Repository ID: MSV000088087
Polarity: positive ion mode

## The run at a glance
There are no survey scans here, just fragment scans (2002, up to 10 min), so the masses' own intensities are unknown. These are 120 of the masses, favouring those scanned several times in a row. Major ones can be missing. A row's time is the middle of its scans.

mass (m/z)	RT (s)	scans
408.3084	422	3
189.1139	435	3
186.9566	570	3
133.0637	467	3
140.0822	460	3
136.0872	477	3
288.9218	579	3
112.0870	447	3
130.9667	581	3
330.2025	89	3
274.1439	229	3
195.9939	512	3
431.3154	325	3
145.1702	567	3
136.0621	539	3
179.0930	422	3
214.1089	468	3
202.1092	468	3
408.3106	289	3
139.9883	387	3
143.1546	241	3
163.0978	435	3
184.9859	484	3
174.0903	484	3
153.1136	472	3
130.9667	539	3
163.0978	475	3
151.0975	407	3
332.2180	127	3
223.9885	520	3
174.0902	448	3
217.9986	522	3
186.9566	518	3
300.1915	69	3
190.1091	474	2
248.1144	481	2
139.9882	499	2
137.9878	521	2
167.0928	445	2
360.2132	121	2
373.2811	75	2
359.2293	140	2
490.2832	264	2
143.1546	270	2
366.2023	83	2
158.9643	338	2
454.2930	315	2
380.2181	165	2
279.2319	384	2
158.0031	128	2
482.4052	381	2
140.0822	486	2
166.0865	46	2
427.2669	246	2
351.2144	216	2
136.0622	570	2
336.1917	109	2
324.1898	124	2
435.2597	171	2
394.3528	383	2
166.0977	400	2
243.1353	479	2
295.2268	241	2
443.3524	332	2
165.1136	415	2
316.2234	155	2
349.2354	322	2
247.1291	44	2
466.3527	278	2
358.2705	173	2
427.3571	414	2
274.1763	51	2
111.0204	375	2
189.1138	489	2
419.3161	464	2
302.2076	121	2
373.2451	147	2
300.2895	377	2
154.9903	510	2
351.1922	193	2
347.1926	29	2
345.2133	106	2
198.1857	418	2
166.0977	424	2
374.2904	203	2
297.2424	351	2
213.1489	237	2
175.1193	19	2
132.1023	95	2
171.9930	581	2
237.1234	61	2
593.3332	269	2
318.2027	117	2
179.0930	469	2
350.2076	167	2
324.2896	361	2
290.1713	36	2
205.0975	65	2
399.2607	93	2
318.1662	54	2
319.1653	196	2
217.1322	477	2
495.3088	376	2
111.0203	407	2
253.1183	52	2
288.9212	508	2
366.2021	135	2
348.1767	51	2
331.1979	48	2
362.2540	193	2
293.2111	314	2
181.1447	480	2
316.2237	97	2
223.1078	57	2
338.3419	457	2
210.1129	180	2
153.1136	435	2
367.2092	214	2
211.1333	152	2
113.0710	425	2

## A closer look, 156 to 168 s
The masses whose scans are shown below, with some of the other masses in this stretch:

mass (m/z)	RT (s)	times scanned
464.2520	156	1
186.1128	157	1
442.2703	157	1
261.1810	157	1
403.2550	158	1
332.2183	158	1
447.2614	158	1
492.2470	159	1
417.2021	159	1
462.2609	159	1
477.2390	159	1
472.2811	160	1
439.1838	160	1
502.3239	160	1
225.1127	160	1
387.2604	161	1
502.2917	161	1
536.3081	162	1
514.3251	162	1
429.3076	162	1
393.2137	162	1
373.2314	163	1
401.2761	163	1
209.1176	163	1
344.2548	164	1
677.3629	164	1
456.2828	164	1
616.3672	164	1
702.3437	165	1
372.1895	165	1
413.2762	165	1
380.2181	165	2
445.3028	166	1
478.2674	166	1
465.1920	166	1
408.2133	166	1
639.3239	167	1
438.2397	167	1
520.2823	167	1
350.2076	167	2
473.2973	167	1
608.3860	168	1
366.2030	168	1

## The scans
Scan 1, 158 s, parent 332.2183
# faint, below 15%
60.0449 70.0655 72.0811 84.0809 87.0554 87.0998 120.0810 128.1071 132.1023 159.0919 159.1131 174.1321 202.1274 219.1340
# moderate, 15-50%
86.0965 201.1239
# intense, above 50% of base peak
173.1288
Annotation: C15H30N3O5+; most likely C15H29N3O5 as [M+H]+. No structure assigned. (p = 0.97). Likely class: Carboxylic acids and derivatives.
Peak formulas, by exact mass:
- 60.0449 C2H6NO+
- 72.0811 C4H10N+
- 86.0965 C5H12N+
- 87.0554 C3H7N2O+
- 132.1023 C6H14NO2+
- 173.1288 C8H17N2O2+
- 201.1239 C9H17N2O3+
- 219.1340 C9H19N2O4+
Candidates for C15H29N3O5 [M+H]+, with the chance of each:
- Ser-Ile-Ile, CCC(C)C(NC(=O)C(NC(=O)C(N)CO)C(C)CC)C(=O)O, p=0.16
- Ser-Ile-Leu, CCC(C)C(NC(=O)C(N)CO)C(=O)NC(CC(C)C)C(=O)O, p=0.10
- Ser-Leu-Leu, CC(C)CC(NC(=O)C(CC(C)C)NC(=O)C(N)CO)C(=O)O, p=0.04
- Ser-Leu-Ile, CCC(C)C(NC(=O)C(CC(C)C)NC(=O)C(N)CO)C(=O)O, p=0.04
- something else, p=0.66

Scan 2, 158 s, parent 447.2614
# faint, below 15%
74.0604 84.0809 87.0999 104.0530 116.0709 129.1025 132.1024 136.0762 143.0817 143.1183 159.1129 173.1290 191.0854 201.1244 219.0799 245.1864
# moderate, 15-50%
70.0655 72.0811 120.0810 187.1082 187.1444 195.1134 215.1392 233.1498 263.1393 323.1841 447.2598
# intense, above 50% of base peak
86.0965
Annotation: Low-mass fragments fit 173.1290 C8H17N2O2+, 159.1129 C7H15N2O2+, 143.1183 C7H15N2O+, 143.0817 C6H11N2O2+, 136.0762 C8H10NO+, 132.1024 C6H14NO2+, 129.1025 C6H13N2O+, 120.0810 C8H10N+, 116.0709 C5H10NO2+, 86.0965 C5H12N+, 84.0809 C5H10N+, 74.0604 C3H8NO+, 72.0811 C4H10N+, 70.0655 C4H8N+. No formula scored well. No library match.

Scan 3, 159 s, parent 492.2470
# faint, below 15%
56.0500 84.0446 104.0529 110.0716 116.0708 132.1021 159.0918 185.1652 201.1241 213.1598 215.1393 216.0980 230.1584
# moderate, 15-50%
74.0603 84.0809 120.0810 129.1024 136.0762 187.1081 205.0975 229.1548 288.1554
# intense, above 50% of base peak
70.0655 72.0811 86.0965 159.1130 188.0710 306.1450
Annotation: C23H34N5O7+; most likely C23H33N5O7 as [M+H]+. No structure assigned. (p = 0.78).
Peak formulas, by exact mass:
- 56.0500 C3H6N+
- 70.0655 C4H8N+
- 72.0811 C4H10N+
- 74.0603 C3H8NO+
- 84.0446 C4H6NO+
- 84.0809 C5H10N+
- 86.0965 C5H12N+
- 110.0716 C5H8N3+
- 116.0708 C5H10NO2+
- 120.0810 C8H10N+
- 129.1024 C6H13N2O+
- 132.1021 C6H14NO2+
- 136.0762 C8H10NO+
- 159.0918 C10H11N2+
- 159.1130 C7H15N2O2+
- 185.1652 C10H21N2O+
- 187.1081 C8H15N2O3+
- 188.0710 C11H10NO2+
- 201.1241 C9H17N2O3+
- 205.0975 C11H13N2O2+
- 213.1598 C11H21N2O2+
- 215.1393 C10H19N2O3+
- 216.0980 C8H14N3O4+
- 229.1548 C11H21N2O3+
- 288.1554 C12H22N3O5+
- 306.1450 C15H20N3O4+
Candidates for C23H33N5O7 [M+H]+, with the chance of each:
- CC(C)C(NC(=O)C(N)CO)C(=O)NC(C(=O)NC(Cc1c[nH]c2ccccc12)C(=O)O)C(C)O (in silico), p=0.20
- something else, p=0.80

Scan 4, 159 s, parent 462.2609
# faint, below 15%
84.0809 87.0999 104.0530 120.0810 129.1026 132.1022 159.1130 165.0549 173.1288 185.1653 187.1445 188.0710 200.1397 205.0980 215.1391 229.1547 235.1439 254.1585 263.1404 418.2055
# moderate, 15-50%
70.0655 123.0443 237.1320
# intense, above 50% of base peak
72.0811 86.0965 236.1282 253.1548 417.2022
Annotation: Ion formula probably C24H36N3O6+. (p = 0.63).
Peak formulas, by exact mass:
- 70.0655 C4H8N+
- 72.0811 C4H10N+
- 84.0809 C5H10N+
- 86.0965 C5H12N+
- 120.0810 C8H10N+
- 123.0443 C7H7O2+
- 129.1026 C6H13N2O+
- 159.1130 C7H15N2O2+
- 165.0549 C9H9O3+
- 173.1288 C8H17N2O2+
- 185.1653 C10H21N2O+
- 187.1445 C9H19N2O2+
- 188.0710 C11H10NO2+
- 200.1397 C9H18N3O2+
- 215.1391 C10H19N2O3+
- 229.1547 C11H21N2O3+
- 235.1439 C13H19N2O2+
- 236.1282 C13H18NO3+
- 253.1548 C13H21N2O3+
- 263.1404 C14H19N2O3+
- 417.2022 C22H29N2O6+ loss of C2H7N

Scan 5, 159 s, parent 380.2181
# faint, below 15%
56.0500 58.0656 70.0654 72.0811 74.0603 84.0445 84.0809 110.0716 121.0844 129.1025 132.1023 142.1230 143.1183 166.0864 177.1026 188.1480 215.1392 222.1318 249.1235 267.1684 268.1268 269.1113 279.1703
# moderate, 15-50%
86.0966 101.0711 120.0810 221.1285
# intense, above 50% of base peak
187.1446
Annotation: C19H30N3O5+; most likely C19H29N3O5 as [M+H]+. No structure assigned. (p = 0.97).
Peak formulas, by exact mass:
- 56.0500 C3H6N+
- 70.0654 C4H8N+
- 74.0603 C3H8NO+
- 84.0445 C4H6NO+
- 84.0809 C5H10N+
- 86.0966 C5H12N+
- 101.0711 C4H9N2O+
- 120.0810 C8H10N+
- 142.1230 C8H16NO+
- 143.1183 C7H15N2O+
- 187.1446 C9H19N2O2+
- 215.1392 C10H19N2O3+
- 221.1285 C12H17N2O2+
Candidates for C19H29N3O5 [M+H]+, with the chance of each:
- Thr-Ile-Phe, CCC(C)C(NC(=O)C(N)C(C)O)C(=O)NC(Cc1ccccc1)C(=O)O, p=0.44
- Thr-Leu-Phe, CC(C)CC(NC(=O)C(N)C(C)O)C(=O)NC(Cc1ccccc1)C(=O)O, p=0.07
- something else, p=0.49

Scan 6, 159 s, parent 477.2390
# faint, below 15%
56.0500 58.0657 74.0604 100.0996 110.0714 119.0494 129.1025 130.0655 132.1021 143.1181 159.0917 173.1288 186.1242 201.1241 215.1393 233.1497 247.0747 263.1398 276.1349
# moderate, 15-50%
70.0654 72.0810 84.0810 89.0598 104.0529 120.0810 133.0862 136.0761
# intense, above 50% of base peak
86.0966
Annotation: Low-mass fragments fit 173.1288 C8H17N2O2+, 159.0917 C10H11N2+, 143.1181 C7H15N2O+, 136.0761 C8H10NO+, 133.0862 C6H13O3+, 132.1021 C6H14NO2+, 130.0655 C9H8N+, 129.1025 C6H13N2O+, 120.0810 C8H10N+, 110.0714 C5H8N3+, 89.0598 C4H9O2+, 86.0966 C5H12N+, 84.0810 C5H10N+, 74.0604 C3H8NO+, 72.0810 C4H10N+, 70.0654 C4H8N+, 58.0657 C3H8N+, 56.0500 C3H6N+. No formula scored well. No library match.

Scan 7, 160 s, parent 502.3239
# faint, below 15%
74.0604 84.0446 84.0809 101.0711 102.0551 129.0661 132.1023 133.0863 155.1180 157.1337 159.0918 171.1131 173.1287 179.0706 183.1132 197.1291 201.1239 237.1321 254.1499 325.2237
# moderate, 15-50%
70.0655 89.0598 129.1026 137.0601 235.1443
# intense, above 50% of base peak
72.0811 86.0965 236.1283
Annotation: C23H44N5O7+; most likely C23H43N5O7 as [M+H]+. No structure assigned. This scan alone may not settle the call. (p = 0.90).
Peak formulas, by exact mass:
- 70.0655 C4H8N+
- 72.0811 C4H10N+
- 74.0604 C3H8NO+
- 84.0446 C4H6NO+
- 84.0809 C5H10N+
- 86.0965 C5H12N+
- 89.0598 C4H9O2+
- 101.0711 C4H9N2O+
- 102.0551 C4H8NO2+
- 129.0661 C5H9N2O2+
- 129.1026 C6H13N2O+
- 132.1023 C6H14NO2+
- 133.0863 C6H13O3+
- 137.0601 C8H9O2+
- 155.1180 C8H15N2O+
- 157.1337 C8H17N2O+
- 159.0918 C10H11N2+
- 171.1131 C8H15N2O2+
- 173.1287 C8H17N2O2+
- 179.0706 C10H11O3+
- 183.1132 C9H15N2O2+
- 197.1291 C10H17N2O2+
- 201.1239 C9H17N2O3+
- 235.1443 C13H19N2O2+
- 236.1283 C13H18NO3+
- 254.1499 C12H20N3O3+

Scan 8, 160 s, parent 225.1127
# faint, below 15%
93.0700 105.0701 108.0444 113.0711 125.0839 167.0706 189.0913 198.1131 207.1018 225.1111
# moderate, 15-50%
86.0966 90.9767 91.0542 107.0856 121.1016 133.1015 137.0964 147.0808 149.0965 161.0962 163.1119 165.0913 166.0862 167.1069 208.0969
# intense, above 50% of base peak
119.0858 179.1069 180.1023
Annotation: Precursor loses 2 H2O to 189.0913, CH2O2 to 179.1069, C2H4O2 to 165.0913, CH2O2 + H2O to 161.0962. Low-mass fragments fit 167.0706 C9H11O3+, 165.0913 C10H13O2+, 163.1119 C11H15O+, 149.0965 C10H13O+, 137.0964 C9H13O+, 133.1015 C10H13+, 121.1016 C9H13+, 119.0858 C9H11+, 107.0856 C8H11+, 105.0701 C8H9+, 93.0700 C7H9+, 91.0542 C7H7+, 86.0966 C5H12N+. No formula scored well. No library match.

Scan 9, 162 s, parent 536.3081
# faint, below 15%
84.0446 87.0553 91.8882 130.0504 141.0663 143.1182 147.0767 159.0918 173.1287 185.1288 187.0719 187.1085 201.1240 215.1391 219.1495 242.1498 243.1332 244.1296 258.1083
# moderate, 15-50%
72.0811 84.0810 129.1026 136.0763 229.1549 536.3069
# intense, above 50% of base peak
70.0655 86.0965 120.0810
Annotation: Ion formula probably C26H42N5O7+. This spectrum alone may not be enough to confirm it. (p = 0.57).
Peak formulas, by exact mass:
- 70.0655 C4H8N+
- 72.0811 C4H10N+
- 84.0446 C4H6NO+
- 84.0810 C5H10N+
- 86.0965 C5H12N+
- 87.0553 C3H7N2O+
- 120.0810 C8H10N+
- 129.1026 C6H13N2O+
- 130.0504 C5H8NO3+
- 136.0763 C8H10NO+
- 141.0663 C6H9N2O2+
- 143.1182 C7H15N2O+
- 147.0767 C5H11N2O3+
- 159.0918 C10H11N2+
- 173.1287 C8H17N2O2+
- 185.1288 C9H17N2O2+
- 187.0719 C7H11N2O4+
- 187.1085 C8H15N2O3+
- 201.1240 C9H17N2O3+
- 215.1391 C10H19N2O3+
- 219.1495 C13H19N2O+
- 229.1549 C11H21N2O3+
- 242.1498 C11H20N3O3+
- 244.1296 C10H18N3O4+
- 258.1083 C10H16N3O5+
- 536.3069 C26H42N5O7+ precursor
Candidates for C26H41N5O7 [M+H]+, with the chance of each:
- CCC(C)C(N)C(=O)NC(CCC(=O)O)C(=O)NC(CCCCN)C(=O)NC(Cc1ccccc1)C(=O)O (in silico), p=0.11
- something else, p=0.89

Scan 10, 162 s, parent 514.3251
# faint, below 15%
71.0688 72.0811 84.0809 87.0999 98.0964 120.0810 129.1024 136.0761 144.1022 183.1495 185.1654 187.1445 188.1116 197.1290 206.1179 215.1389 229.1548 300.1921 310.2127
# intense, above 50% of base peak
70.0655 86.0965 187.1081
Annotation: Ion formula probably C24H44N5O7+. (p = 0.67).
Peak formulas, by exact mass:
- 70.0655 C4H8N+
- 72.0811 C4H10N+
- 84.0809 C5H10N+
- 86.0965 C5H12N+
- 120.0810 C8H10N+
- 136.0761 C8H10NO+
- 144.1022 C7H14NO2+
- 187.1081 C8H15N2O3+
- 187.1445 C9H19N2O2+
- 197.1290 C10H17N2O2+
- 206.1179 C12H16NO2+
- 215.1389 C10H19N2O3+
- 229.1548 C11H21N2O3+
- 300.1921 C14H26N3O4+
- 310.2127 C16H28N3O3+

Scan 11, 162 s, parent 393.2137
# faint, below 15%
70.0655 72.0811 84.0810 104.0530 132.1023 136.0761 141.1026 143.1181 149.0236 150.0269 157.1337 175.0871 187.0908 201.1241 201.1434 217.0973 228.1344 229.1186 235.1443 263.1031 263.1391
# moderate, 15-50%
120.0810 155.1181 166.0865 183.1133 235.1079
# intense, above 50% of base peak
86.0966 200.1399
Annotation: [M+H]+ of C19H28N4O5; a weak lead is Leu-Asn-Phe, CC(C)CC(N)C(=O)NC(CC(N)=O)C(=O)NC(Cc1ccccc1)C(=O)O or something close to it. (p = 0.52). Likely class: Polypeptides.
Peak formulas, by exact mass:
- 70.0655 C4H8N+
- 72.0811 C4H10N+
- 84.0810 C5H10N+
- 86.0966 C5H12N+
- 120.0810 C8H10N+
- 132.1023 C6H14NO2+
- 136.0761 C8H10NO+
- 141.1026 C7H13N2O+
- 143.1181 C7H15N2O+
- 149.0236 C8H5O3+
- 155.1181 C8H15N2O+
- 157.1337 C8H17N2O+
- 166.0865 C9H12NO2+
- 175.0871 C10H11N2O+
- 183.1133 C9H15N2O2+
- 200.1399 C9H18N3O2+
- 201.1241 C9H17N2O3+
- 217.0973 C12H13N2O2+
- 228.1344 C10H18N3O3+
- 229.1186 C10H17N2O4+
- 235.1079 C12H15N2O3+
- 235.1443 C13H19N2O2+
- 263.1031 C13H15N2O4+
- 263.1391 C14H19N2O3+

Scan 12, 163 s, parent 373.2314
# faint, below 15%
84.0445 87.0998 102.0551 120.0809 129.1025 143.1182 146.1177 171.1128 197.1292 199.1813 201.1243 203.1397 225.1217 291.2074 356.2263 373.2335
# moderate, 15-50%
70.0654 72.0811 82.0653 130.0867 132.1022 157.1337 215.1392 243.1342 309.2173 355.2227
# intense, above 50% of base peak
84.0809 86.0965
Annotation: Low-mass fragments fit 171.1128 C8H15N2O2+, 157.1337 C8H17N2O+, 146.1177 C7H16NO2+, 143.1182 C7H15N2O+, 132.1022 C6H14NO2+, 130.0867 C6H12NO2+, 129.1025 C6H13N2O+, 120.0809 C8H10N+, 102.0551 C4H8NO2+, 86.0965 C5H12N+, 84.0809 C5H10N+, 84.0445 C4H6NO+, 82.0653 C5H8N+, 72.0811 C4H10N+, 70.0654 C4H8N+. No formula scored well. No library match.

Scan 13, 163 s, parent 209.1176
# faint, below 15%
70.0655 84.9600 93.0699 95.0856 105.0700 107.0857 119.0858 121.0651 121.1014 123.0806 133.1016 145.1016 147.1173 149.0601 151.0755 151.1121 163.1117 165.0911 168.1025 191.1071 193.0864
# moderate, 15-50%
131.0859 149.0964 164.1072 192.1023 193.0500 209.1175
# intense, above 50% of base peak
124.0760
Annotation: Ion formula probably C12H17O3+. Some main peaks are unassigned, so the spectrum may be mixed.

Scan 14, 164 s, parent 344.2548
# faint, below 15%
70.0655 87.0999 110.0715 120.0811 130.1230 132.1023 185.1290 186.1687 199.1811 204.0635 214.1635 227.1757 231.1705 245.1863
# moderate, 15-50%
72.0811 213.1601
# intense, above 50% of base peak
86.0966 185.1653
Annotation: C17H34N3O4+; most likely C17H33N3O4 as [M+H]+. No structure assigned. (p = 0.99).
Peak formulas, by exact mass:
- 70.0655 C4H8N+
- 72.0811 C4H10N+
- 86.0966 C5H12N+
- 110.0715 C5H8N3+
- 130.1230 C7H16NO+
- 132.1023 C6H14NO2+
- 185.1653 C10H21N2O+
- 199.1811 C11H23N2O+
- 213.1601 C11H21N2O2+
- 231.1705 C11H23N2O3+
Candidates for C17H33N3O4 [M+H]+, with the chance of each:
- Val-Ile-Ile, CCC(C)C(NC(=O)C(NC(=O)C(N)C(C)C)C(C)CC)C(=O)O, p=0.06
- Val-Ile-Leu, CCC(C)C(NC(=O)C(N)C(C)C)C(=O)NC(CC(C)C)C(=O)O, p=0.04
- Val-Leu-Ile, CCC(C)C(NC(=O)C(CC(C)C)NC(=O)C(N)C(C)C)C(=O)O, p=0.03
- something else, p=0.87

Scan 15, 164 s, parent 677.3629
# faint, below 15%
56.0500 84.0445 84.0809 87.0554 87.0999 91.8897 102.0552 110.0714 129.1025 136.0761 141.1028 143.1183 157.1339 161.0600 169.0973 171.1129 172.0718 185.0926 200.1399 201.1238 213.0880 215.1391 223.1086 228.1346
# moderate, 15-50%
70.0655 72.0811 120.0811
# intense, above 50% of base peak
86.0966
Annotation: Low-mass fragments fit 172.0718 C6H10N3O3+, 171.1129 C8H15N2O2+, 157.1339 C8H17N2O+, 143.1183 C7H15N2O+, 136.0761 C8H10NO+, 129.1025 C6H13N2O+, 120.0811 C8H10N+, 87.0554 C3H7N2O+, 86.0966 C5H12N+, 84.0809 C5H10N+, 72.0811 C4H10N+, 70.0655 C4H8N+. No formula scored well. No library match.

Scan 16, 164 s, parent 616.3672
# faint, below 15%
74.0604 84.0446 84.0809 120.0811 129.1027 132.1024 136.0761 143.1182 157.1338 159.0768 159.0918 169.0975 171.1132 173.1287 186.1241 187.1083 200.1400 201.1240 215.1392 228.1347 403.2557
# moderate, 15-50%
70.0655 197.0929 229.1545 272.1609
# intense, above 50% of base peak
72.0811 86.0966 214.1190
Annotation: Low-mass fragments fit 173.1287 C8H17N2O2+, 171.1132 C8H15N2O2+, 169.0975 C8H13N2O2+, 159.0918 C10H11N2+, 159.0768 C6H11N2O3+, 157.1338 C8H17N2O+, 143.1182 C7H15N2O+, 136.0761 C8H10NO+, 132.1024 C6H14NO2+, 129.1027 C6H13N2O+, 120.0811 C8H10N+, 86.0966 C5H12N+, 84.0809 C5H10N+, 84.0446 C4H6NO+, 74.0604 C3H8NO+, 72.0811 C4H10N+, 70.0655 C4H8N+. No formula scored well. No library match.

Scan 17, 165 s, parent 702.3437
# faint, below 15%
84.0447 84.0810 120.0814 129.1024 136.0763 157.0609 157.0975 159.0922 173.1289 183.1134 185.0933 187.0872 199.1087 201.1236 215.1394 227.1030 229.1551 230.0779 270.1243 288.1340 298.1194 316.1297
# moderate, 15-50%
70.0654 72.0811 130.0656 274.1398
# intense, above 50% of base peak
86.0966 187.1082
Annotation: Low-mass fragments fit 159.0922 C10H11N2+, 157.0975 C7H13N2O2+, 157.0609 C6H9N2O3+, 136.0763 C8H10NO+, 130.0656 C9H8N+, 129.1024 C6H13N2O+, 120.0814 C8H10N+, 86.0966 C5H12N+, 84.0810 C5H10N+, 84.0447 C4H6NO+, 72.0811 C4H10N+, 70.0654 C4H8N+. Ranked ion formulas (unconfirmed): C32H52N3O14+, score 0.18. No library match.

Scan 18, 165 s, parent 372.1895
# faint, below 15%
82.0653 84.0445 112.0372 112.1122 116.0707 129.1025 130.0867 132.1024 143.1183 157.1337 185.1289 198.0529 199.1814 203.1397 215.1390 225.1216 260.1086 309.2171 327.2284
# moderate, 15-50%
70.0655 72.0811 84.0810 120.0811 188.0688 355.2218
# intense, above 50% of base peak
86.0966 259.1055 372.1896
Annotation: C18H27N3NaO4+; most likely C18H27N3O4 as [M+Na]+. No structure assigned. Another ion of the same compound would help confirm this. (p = 0.90).
Peak formulas, by exact mass:
- 70.0655 C4H8N+
- 72.0811 C4H10N+
- 82.0653 C5H8N+
- 84.0445 C4H6NO+
- 84.0810 C5H10N+
- 86.0966 C5H12N+
- 112.0372 C3H7NNaO2+
- 112.1122 C7H14N+
- 116.0707 C5H10NO2+
- 120.0811 C8H10N+
- 129.1025 C6H13N2O+
- 130.0867 C6H12NO2+
- 132.1024 C6H14NO2+
- 143.1183 C7H15N2O+
- 157.1337 C8H17N2O+
- 185.1289 C9H17N2O2+
- 188.0688 C9H11NNaO2+
- 198.0529 C10H9NNaO2+
- 199.1814 C11H23N2O+
- 203.1397 C9H19N2O3+
- 215.1390 C10H19N2O3+
- 225.1216 C9H18N2NaO3+
- 259.1055 C12H16N2NaO3+
- 372.1896 C18H27N3NaO4+ precursor

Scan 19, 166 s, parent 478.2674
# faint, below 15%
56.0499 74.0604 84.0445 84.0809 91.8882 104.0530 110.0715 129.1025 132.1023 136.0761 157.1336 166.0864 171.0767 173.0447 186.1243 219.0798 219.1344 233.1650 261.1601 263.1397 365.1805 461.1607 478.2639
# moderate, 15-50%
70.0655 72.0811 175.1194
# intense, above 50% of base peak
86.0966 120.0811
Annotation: Low-mass fragments fit 173.0447 C7H9O5+, 171.0767 C7H11N2O3+, 157.1336 C8H17N2O+, 136.0761 C8H10NO+, 132.1023 C6H14NO2+, 129.1025 C6H13N2O+, 120.0811 C8H10N+, 110.0715 C5H8N3+, 86.0966 C5H12N+, 84.0809 C5H10N+, 84.0445 C4H6NO+, 72.0811 C4H10N+, 70.0655 C4H8N+, 56.0499 C3H6N+. No formula scored well. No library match.

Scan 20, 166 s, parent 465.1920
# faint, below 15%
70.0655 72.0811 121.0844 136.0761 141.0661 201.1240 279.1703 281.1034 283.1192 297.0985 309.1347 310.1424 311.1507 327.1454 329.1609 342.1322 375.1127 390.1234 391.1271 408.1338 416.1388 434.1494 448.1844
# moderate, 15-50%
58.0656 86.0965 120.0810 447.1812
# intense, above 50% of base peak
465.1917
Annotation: [M+H]+ of C20H28N6O5S; a weak lead is CCOc1ccc(S(=O)(=O)NCCNC)cc1-c1nc2c(CCCO)nn(C)c2c(=O)[nH]1 or something close to it. (p = 0.51). Likely class: Benzene and substituted derivatives.
Peak formulas, by exact mass:
- 58.0656 C3H8N+
- 70.0655 C4H8N+
- 72.0811 C4H10N+
- 86.0965 C5H12N+
- 120.0810 C8H10N+
- 136.0761 C8H10NO+
- 141.0661 C6H9N2O2+
- 201.1240 C9H17N2O3+
- 279.1703 C15H23N2O3+
- 375.1127 C17H19N4O4S+ loss of C3H10N2O
- 390.1234 C17H20N5O4S+ loss of C3H9NO
- 408.1338 C17H22N5O5S+ loss of C3H7N
- 416.1388 C19H22N5O4S+
- 434.1494 C19H24N5O5S+ loss of CH5N
- 447.1812 C20H27N6O4S+ loss of H2O
- 465.1917 C20H29N6O5S+ precursor

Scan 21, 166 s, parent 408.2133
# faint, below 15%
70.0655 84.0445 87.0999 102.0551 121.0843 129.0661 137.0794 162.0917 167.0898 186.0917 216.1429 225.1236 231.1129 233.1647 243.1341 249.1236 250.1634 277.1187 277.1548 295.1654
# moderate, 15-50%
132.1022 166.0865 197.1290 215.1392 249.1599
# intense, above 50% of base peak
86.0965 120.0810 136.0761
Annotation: C20H30N3O6+; most likely C20H29N3O6 as [M+H]+. No structure assigned. (p = 0.99). Likely class: Polypeptides.
Peak formulas, by exact mass:
- 84.0445 C4H6NO+
- 86.0965 C5H12N+
- 102.0551 C4H8NO2+
- 120.0810 C8H10N+
- 132.1022 C6H14NO2+
- 136.0761 C8H10NO+
- 166.0865 C9H12NO2+
- 197.1290 C10H17N2O2+
- 215.1392 C10H19N2O3+
- 231.1129 C13H15N2O2+
- 243.1341 C11H19N2O4+
- 249.1236 C13H17N2O3+
- 249.1599 C14H21N2O2+
- 277.1187 C14H17N2O4+
- 277.1548 C15H21N2O3+
- 295.1654 C15H23N2O4+
Candidates for C20H29N3O6 [M+H]+, with the chance of each:
- Glu-Leu-Phe, CC(C)CC(NC(=O)C(N)CCC(=O)O)C(=O)NC(Cc1ccccc1)C(=O)O, p=0.08
- Glu-Ile-Phe, CCC(C)C(NC(=O)C(N)CCC(=O)O)C(=O)NC(Cc1ccccc1)C(=O)O, p=0.03
- something else, p=0.89

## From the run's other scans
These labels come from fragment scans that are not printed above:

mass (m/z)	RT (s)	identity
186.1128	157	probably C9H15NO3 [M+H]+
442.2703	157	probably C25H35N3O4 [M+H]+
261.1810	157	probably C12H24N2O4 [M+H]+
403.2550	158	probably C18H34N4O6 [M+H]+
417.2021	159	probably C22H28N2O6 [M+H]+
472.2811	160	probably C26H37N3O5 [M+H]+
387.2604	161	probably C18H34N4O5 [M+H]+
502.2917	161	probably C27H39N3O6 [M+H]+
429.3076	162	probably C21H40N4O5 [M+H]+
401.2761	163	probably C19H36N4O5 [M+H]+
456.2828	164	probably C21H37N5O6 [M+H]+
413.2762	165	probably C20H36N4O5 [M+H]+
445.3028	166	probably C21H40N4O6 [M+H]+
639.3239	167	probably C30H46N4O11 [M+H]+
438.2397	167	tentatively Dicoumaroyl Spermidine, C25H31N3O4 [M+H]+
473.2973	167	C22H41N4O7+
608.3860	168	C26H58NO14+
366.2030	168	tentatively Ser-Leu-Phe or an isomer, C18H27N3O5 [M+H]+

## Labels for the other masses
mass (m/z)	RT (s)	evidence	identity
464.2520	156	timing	probably [M+Na]+ of the molecule that gives 442.2703 (C25H35N3O4)
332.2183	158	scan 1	probably C15H29N3O5 [M+H]+
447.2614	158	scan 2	unlabelled
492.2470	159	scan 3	probably C23H33N5O7 [M+H]+
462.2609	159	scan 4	tentatively C24H36N3O6+
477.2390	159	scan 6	unlabelled
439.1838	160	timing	probably [M+Na]+ of the molecule that gives 417.2021 (C22H28N2O6)
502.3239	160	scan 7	probably C23H43N5O7 [M+H]+
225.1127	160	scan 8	unlabelled
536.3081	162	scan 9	tentatively C26H42N5O7+
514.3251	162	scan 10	tentatively C24H44N5O7+
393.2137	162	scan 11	tentatively Leu-Asn-Phe or an isomer, C19H28N4O5 [M+H]+
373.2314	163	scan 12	unlabelled
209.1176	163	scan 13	tentatively C12H17O3+ (the spectrum may be mixed)
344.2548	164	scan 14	probably C17H33N3O4 [M+H]+
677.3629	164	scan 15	unlabelled
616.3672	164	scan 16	unlabelled
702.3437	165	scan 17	unlabelled
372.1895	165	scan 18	probably C18H27N3O4 [M+Na]+
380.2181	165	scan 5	probably C19H29N3O5 [M+H]+
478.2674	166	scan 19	unlabelled
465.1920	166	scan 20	tentatively CCOc1ccc(S(=O)(=O)NCCNC)cc1-c1nc2c(CCCO)nn(C)c2c(=O)[nH]1 or an isomer, C20H28N6O5S [M+H]+
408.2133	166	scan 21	probably C20H29N3O6 [M+H]+
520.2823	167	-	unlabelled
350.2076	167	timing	probably [M+H]+ of the molecule that gives 372.1895 (C18H27N3O4)

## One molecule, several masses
- At 157 s, 2 masses probably come from one molecule, C25H35N3O4: 442.2703 [M+H]+ and 464.2520 [M+Na]+.
- At 159 s, 2 masses probably come from one molecule, C22H28N2O6: 417.2021 [M+H]+ and 439.1838 [M+Na]+.
- At 165 s, 2 masses probably come from one molecule, C18H27N3O4: 372.1895 [M+Na]+ and 350.2076 [M+H]+.